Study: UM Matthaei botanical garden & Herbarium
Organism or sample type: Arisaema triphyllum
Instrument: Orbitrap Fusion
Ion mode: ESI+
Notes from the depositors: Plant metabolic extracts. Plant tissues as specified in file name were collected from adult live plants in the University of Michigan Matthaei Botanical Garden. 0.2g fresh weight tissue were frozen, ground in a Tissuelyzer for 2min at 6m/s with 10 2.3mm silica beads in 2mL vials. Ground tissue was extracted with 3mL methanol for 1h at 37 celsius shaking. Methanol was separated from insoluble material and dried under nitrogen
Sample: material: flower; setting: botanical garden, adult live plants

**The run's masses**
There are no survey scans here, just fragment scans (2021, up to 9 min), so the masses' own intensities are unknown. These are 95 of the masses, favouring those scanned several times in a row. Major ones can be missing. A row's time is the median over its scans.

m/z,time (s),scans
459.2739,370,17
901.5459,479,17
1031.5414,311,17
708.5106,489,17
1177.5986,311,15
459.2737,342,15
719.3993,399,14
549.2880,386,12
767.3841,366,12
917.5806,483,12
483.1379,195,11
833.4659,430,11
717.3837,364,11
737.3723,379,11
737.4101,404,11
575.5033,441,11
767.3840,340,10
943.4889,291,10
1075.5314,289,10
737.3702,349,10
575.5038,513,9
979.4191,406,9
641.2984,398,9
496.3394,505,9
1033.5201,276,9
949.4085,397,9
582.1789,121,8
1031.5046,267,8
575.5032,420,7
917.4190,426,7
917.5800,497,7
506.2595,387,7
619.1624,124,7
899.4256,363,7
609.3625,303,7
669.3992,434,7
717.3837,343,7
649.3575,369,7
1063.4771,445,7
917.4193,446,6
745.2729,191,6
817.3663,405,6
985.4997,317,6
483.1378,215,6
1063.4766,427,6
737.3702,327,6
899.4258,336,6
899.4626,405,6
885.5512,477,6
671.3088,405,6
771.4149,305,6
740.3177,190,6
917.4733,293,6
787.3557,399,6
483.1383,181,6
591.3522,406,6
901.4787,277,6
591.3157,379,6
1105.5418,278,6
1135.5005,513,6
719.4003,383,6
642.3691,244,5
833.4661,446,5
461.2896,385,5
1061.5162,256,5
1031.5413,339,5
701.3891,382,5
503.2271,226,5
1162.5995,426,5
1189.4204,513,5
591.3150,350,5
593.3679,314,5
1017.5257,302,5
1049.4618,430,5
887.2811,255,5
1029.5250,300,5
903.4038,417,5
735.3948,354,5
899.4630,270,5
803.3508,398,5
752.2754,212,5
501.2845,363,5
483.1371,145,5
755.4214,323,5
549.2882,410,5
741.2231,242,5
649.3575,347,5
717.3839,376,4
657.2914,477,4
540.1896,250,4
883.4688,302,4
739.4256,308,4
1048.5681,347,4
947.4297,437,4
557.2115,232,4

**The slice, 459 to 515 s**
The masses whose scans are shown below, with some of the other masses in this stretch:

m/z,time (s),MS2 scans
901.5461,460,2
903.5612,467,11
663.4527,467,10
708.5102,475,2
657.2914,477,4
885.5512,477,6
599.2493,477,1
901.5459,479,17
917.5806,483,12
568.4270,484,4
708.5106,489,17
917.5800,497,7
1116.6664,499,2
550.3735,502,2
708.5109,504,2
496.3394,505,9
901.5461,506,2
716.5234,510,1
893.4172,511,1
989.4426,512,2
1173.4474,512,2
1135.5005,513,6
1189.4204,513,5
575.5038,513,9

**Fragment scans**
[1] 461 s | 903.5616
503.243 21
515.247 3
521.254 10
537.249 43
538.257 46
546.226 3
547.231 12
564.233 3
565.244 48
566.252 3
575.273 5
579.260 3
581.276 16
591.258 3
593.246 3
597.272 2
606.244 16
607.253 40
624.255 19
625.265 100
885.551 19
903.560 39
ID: Tentatively C=Cc1c(C)c2cc3nc(c4c5nc(cc6[nH]c(cc1[nH]2)c(C)c6CC)C(C)=C5C(=O)OC4(O)C(=O)OC)C(CCC(=O)OCC=C(C)CCCC(C)CCCC(C)CCCC(C)C)C3C or a related isomer (C55H74N4O7, [M+H]+). Class: Tetrapyrroles and derivatives.
Peak assignments: 537.249 C32H33N4O4+; 547.231 C30H33N3O7+•; 565.244 C33H33N4O5+; 581.276 C34H37N4O5+; 625.265 C35H37N4O7+; 885.551 C55H73N4O6+ loss of H2O; 903.560 C55H75N4O7+ (precursor)

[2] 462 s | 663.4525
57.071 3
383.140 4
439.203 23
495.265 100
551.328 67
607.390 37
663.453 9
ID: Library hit: Tris(2,4-di-tert-butylphenyl)phosphate; C42H63O4P; [M+H]+; CC(C)(C)c1ccc(OP(=O)(Oc2ccc(C(C)(C)C)cc2C(C)(C)C)Oc2ccc(C(C)(C)C)cc2C(C)(C)C)c(C(C)(C)C)c1. (Organic acids and derivatives / Organic phosphoric acids and derivatives).
Peak assignments: 383.140 C22H24O4P+; 439.203 C26H32O4P+; 495.265 C30H40O4P+; 551.328 C34H48O4P+; 607.390 C38H56O4P+ loss of C4H8; 663.453 C42H64O4P+ (precursor)

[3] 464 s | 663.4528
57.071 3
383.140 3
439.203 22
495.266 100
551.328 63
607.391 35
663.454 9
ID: Putatively Tris(2,4-di-tert-butylphenyl)phosphate (C42H63O4P, [M+H]+): CC(C)(C)c1ccc(OP(=O)(Oc2ccc(C(C)(C)C)cc2C(C)(C)C)Oc2ccc(C(C)(C)C)cc2C(C)(C)C)c(C(C)(C)C)c1. Class: Organic acids and derivatives / Organic phosphoric acids and derivatives.
Peak assignments: 383.140 C22H24O4P+; 439.203 C26H32O4P+; 495.266 C30H40O4P+; 551.328 C34H48O4P+; 607.391 C38H56O4P+ loss of C4H8; 663.454 C42H64O4P+ (precursor)

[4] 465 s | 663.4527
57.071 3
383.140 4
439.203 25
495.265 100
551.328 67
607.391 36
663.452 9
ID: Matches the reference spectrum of Tris(2,4-di-tert-butylphenyl)phosphate. Formula C42H63O4P, ion [M+H]+, structure c1cc(C(C)(C)C)cc(C(C)(C)C)c1OP(=O)(Oc1ccc(C(C)(C)C)cc1C(C)(C)C)Oc1ccc(C(C)(C)C)cc1C(C)(C)C. Stereochemistry is not determined. Belongs to Organic acids and derivatives / Organic phosphoric acids and derivatives.
Peak assignments: 383.140 C22H24O4P+; 439.203 C26H32O4P+; 495.265 C30H40O4P+; 551.328 C34H48O4P+; 607.391 C38H56O4P+ loss of C4H8; 663.452 C42H64O4P+ (precursor)

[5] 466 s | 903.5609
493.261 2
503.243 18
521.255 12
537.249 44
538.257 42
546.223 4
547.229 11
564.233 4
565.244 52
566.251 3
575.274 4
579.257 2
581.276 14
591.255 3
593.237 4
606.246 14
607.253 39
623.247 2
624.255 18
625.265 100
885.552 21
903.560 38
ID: Tentatively C=Cc1c(C)c2cc3nc(c4c5nc(cc6[nH]c(cc1[nH]2)c(C)c6CC)C(C)=C5C(=O)OC4(O)C(=O)OC)C(CCC(=O)OCC=C(C)CCCC(C)CCCC(C)CCCC(C)C)C3C or a related isomer (C55H74N4O7, [M+H]+). Class: Tetrapyrroles and derivatives.
Peak assignments: 537.249 C32H33N4O4+; 538.257 C32H34N4O4+•; 565.244 C33H33N4O5+; 575.274 C33H39N2O7+; 581.276 C34H37N4O5+; 606.246 C35H34N4O6+•; 625.265 C35H37N4O7+; 885.552 C55H73N4O6+ loss of H2O; 903.560 C55H75N4O7+ (precursor)

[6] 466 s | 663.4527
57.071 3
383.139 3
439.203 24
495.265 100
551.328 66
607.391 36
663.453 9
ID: [M+H]+, C42H63O4P, c1cc(OP(=O)(Oc2ccc(C(C)(C)C)cc2C(C)(C)C)Oc2ccc(C(C)(C)C)cc2C(C)(C)C)c(C(C)(C)C)cc1C(C)(C)C, Tris(2,4-di-tert-butylphenyl)phosphate [level 2]. Class: Organic acids and derivatives / Organic phosphoric acids and derivatives.
Peak assignments: 439.203 C26H32O4P+; 495.265 C30H40O4P+; 551.328 C34H48O4P+; 607.391 C38H56O4P+ loss of C4H8; 663.453 C42H64O4P+ (precursor)

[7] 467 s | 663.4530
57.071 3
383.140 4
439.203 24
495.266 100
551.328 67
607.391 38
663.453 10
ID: Putatively Tris(2,4-di-tert-butylphenyl)phosphate (C42H63O4P, [M+H]+): CC(C)(C)c1ccc(OP(=O)(Oc2ccc(C(C)(C)C)cc2C(C)(C)C)Oc2ccc(C(C)(C)C)cc2C(C)(C)C)c(C(C)(C)C)c1 Isomers are not excluded. (Organic phosphoric acids and derivatives).
Peak assignments: 383.140 C22H24O4P+; 439.203 C26H32O4P+; 495.266 C30H40O4P+; 551.328 C34H48O4P+; 607.391 C38H56O4P+ loss of C4H8; 663.453 C42H64O4P+ (precursor)

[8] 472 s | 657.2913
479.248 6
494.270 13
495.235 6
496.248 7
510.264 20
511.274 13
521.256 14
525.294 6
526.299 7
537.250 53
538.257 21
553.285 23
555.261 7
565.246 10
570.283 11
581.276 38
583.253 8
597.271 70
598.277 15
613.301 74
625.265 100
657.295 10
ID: Ion C36H41N4O8+, likely [M+H]+ of C36H40N4O8; structure open. Class: Tetrapyrroles and derivatives.
Peak assignments: 479.248 C35H31N2+; 494.270 C33H36NO3+; 496.248 C32H34NO4+; 510.264 C33H36NO4+; 555.261 C32H35N4O5+; 570.283 C33H38N4O5+•; 581.276 C34H37N4O5+ loss of C2H4O3; 597.271 C34H37N4O6+ loss of C2H4O2; 613.301 C35H41N4O6+ loss of CO2; 625.265 C35H37N4O7+ loss of CH4O; 657.295 C36H41N4O8+ (precursor)

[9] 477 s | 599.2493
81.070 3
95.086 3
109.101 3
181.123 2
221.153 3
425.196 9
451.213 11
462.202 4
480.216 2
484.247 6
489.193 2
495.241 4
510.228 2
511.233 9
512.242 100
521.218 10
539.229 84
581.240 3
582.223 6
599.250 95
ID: Losses from the precursor: C2H4O2 to 539.229. Formula candidates: C33H35N4O7+ 0.79. The first would be C33H34N4O7 as [M+H]+. Assuming C33H35N4O7+: fragments: 582.223 C33H32N3O7+, 539.229 C31H31N4O5+, 521.218 C31H29N4O4+, 511.233 C30H31N4O4+, 451.213 C28H27N4O2+. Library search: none.

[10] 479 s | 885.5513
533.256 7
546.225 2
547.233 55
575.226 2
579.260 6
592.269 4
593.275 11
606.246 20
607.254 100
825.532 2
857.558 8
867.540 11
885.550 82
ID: Tentatively Pheophytin-b, C=Cc1c(C)c2cc3nc(c4c5[nH]c(cc6nc(cc1[nH]2)C(C=O)=C6CC)c(C)c5C(=O)C4C(=O)OC)C(CCC(=O)OCC=C(C)CCCC(C)CCCC(C)CCCC(C)C)C3C or a related isomer (C55H72N4O6, [M+H]+). Class: Tetrapyrroles and derivatives. A better scan would help confirm this.
Peak assignments: 547.233 C33H31N4O4+; 579.260 C34H35N4O5+; 592.269 C37H38NO6+; 593.275 C35H37N4O5+; 606.246 C35H34N4O6+•; 607.254 C35H35N4O6+; 857.558 C54H73N4O5+ loss of CO; 867.540 C55H71N4O5+ loss of H2O; 885.550 C55H73N4O6+ (precursor)

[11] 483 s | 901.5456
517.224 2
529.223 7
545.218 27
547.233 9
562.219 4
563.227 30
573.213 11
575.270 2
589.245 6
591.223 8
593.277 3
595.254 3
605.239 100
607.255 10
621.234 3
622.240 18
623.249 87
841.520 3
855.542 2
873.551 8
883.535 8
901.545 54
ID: Best ion formula, uncertain: C55H73N4O7+.
Ranked candidates for C55H72N4O7 [M+H]+: C=CC1=C(C)C2=NC1=CC1=NC(=C(CC)C1=CO)C=c1[nH]c3c(c1C)C(=O)C(O)(C(=O)OC)C=3C1=NC(=C2)C(C)C1CCC(=O)OCC=C(C)CCCC(C)CCCC(C)CCCC(C)C: 0.50; other: 0.50
Peak assignments: 545.218 C33H29N4O4+; 547.233 C33H31N4O4+; 563.227 C33H31N4O5+; 573.213 C34H29N4O5+; 589.245 C35H33N4O5+; 591.223 C34H31N4O6+; 605.239 C35H33N4O6+; 607.255 C35H35N4O6+; 623.249 C35H35N4O7+; 873.551 C54H73N4O6+ loss of CO; 883.535 C55H71N4O6+ loss of H2O; 901.545 C55H73N4O7+ (precursor)

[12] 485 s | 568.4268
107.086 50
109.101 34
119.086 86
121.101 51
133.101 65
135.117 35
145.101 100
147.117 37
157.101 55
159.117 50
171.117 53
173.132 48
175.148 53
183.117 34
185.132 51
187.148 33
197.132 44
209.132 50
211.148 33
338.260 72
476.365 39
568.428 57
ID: Small ions: 173.132 C13H17+, 171.117 C13H15+, 159.117 C12H15+, 157.101 C12H13+, 147.117 C11H15+, 145.101 C11H13+, 135.117 C10H15+, 133.101 C10H13+, 121.101 C9H13+, 119.086 C9H11+, 109.101 C8H13+, 107.086 C8H11+. Formula candidates: C36H59NO2P+ 0.16. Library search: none.

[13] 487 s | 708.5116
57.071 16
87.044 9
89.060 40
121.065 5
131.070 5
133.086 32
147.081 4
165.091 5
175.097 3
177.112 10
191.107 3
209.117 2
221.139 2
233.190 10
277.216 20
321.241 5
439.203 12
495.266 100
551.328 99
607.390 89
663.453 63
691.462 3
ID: Small ions: 133.086 C6H13O3+, 131.070 C6H11O3+, 89.060 C4H9O2+, 87.044 C4H7O2+. Possible markers: 133.086 (polyethylene glycol unit), 89.060 (polyethylene glycol unit). No confident formula. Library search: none.

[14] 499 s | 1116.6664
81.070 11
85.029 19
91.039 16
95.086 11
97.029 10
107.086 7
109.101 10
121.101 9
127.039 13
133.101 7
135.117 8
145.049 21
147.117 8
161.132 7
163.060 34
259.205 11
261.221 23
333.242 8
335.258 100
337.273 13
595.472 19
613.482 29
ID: Small ions: 163.060 C6H11O5+, 161.132 C12H17+, 147.117 C11H15+, 135.117 C10H15+, 133.101 C10H13+, 121.101 C9H13+, 109.101 C8H13+, 107.086 C8H11+, 97.029 C5H5O2+, 95.086 C7H11+, 91.039 C3H7O3+, 85.029 C4H5O2+, 81.070 C6H9+. Possible markers: 163.060 (hexose oxonium). No confident formula. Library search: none.

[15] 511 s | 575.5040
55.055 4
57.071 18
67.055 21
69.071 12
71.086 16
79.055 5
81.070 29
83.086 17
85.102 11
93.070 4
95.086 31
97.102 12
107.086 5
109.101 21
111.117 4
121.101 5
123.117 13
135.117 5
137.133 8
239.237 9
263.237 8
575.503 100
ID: Ion C37H67O4+, likely [M+H-H2O]+ of C37H68O5; structure open. Class: Glycerolipids.
Peak assignments: 55.055 C4H7+; 57.071 C4H9+; 67.055 C5H7+; 69.071 C5H9+; 71.086 C5H11+; 79.055 C6H7+; 81.070 C6H9+; 83.086 C6H11+; 85.102 C6H13+; 93.070 C7H9+; 95.086 C7H11+; 97.102 C7H13+; 107.086 C8H11+; 109.101 C8H13+; 111.117 C8H15+; 121.101 C9H13+; 123.117 C9H15+; 135.117 C10H15+; 137.133 C10H17+; 239.237 C16H31O+; 263.237 C18H31O+; 575.503 C37H67O4+ (precursor)

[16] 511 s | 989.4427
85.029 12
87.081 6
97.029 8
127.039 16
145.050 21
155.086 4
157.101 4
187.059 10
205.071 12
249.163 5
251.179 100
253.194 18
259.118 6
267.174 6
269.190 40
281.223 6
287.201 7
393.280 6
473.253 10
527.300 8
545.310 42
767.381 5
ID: Small ions: 97.029 C5H5O2+, 87.081 C5H11O+. No confident formula. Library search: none.

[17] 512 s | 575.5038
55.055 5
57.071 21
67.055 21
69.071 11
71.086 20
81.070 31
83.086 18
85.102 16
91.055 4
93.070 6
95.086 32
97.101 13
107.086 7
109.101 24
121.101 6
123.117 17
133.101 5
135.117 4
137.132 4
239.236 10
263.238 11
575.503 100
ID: Ion C37H67O4+, likely [M+H-H2O]+ of C37H68O5; structure open. Class: Glycerolipids.
Peak assignments: 55.055 C4H7+; 57.071 C4H9+; 67.055 C5H7+; 69.071 C5H9+; 71.086 C5H11+; 81.070 C6H9+; 83.086 C6H11+; 85.102 C6H13+; 91.055 C7H7+; 93.070 C7H9+; 95.086 C7H11+; 97.101 C7H13+; 107.086 C8H11+; 109.101 C8H13+; 121.101 C9H13+; 123.117 C9H15+; 133.101 C10H13+; 135.117 C10H15+; 137.132 C10H17+; 239.236 C16H31O+; 575.503 C37H67O4+ (precursor)

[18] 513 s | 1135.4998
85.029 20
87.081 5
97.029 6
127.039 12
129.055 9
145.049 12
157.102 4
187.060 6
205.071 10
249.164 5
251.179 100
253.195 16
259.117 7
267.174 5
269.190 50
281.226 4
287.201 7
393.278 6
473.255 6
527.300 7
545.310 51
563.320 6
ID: Small ions: 97.029 C5H5O2+, 85.029 C4H5O2+. No confident formula. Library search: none.

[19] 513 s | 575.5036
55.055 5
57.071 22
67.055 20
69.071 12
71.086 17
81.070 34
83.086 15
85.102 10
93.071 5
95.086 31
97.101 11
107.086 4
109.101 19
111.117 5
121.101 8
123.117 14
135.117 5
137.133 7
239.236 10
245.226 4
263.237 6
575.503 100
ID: Ion C37H67O4+, likely [M+H-H2O]+ of C37H68O5; structure open. Class: Glycerolipids.
Peak assignments: 55.055 C4H7+; 57.071 C4H9+; 67.055 C5H7+; 69.071 C5H9+; 71.086 C5H11+; 81.070 C6H9+; 83.086 C6H11+; 85.102 C6H13+; 93.071 C7H9+; 95.086 C7H11+; 97.101 C7H13+; 107.086 C8H11+; 109.101 C8H13+; 111.117 C8H15+; 121.101 C9H13+; 123.117 C9H15+; 135.117 C10H15+; 137.133 C10H17+; 239.236 C16H31O+; 245.226 C18H29+; 263.237 C18H31O+; 575.503 C37H67O4+ (precursor)

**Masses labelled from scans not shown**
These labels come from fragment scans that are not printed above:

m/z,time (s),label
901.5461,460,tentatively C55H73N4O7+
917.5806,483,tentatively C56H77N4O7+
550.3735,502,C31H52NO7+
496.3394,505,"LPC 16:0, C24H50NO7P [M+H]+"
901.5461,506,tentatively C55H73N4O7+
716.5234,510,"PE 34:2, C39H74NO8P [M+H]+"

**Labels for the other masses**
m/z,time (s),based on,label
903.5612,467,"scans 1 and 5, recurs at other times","tentatively C=Cc1c(C)c2cc3nc(c4c5nc(cc6[nH]c(cc1[nH]2)c(C)c6CC)C(C)=C5C(=O)OC4(O)C(=O)OC)C(CCC(=O)OCC=C(C)CCCC(C)CCCC(C)CCCC(C)C)C3C or an isomer, C55H74N4O7 [M+H]+ (perhaps background, or a peak's tail)"
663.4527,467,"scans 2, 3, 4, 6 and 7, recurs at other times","putatively Tris(2,4-di-tert-butylphenyl)phosphate, C42H63O4P [M+H]+, usually a lab contaminant (perhaps background, or a peak's tail)"
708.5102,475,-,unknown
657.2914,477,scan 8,probably C36H40N4O8 [M+H]+
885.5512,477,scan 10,"tentatively Pheophytin-b or an isomer, C55H72N4O6 [M+H]+"
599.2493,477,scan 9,unknown
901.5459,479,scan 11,tentatively C55H73N4O7+
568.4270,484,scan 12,unknown
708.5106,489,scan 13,unknown
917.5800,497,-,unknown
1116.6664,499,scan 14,unknown
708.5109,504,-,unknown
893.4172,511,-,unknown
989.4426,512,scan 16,unknown
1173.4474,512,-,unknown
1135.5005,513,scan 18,unknown
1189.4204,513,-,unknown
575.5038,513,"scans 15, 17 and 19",probably C37H68O5 [M+H-H2O]+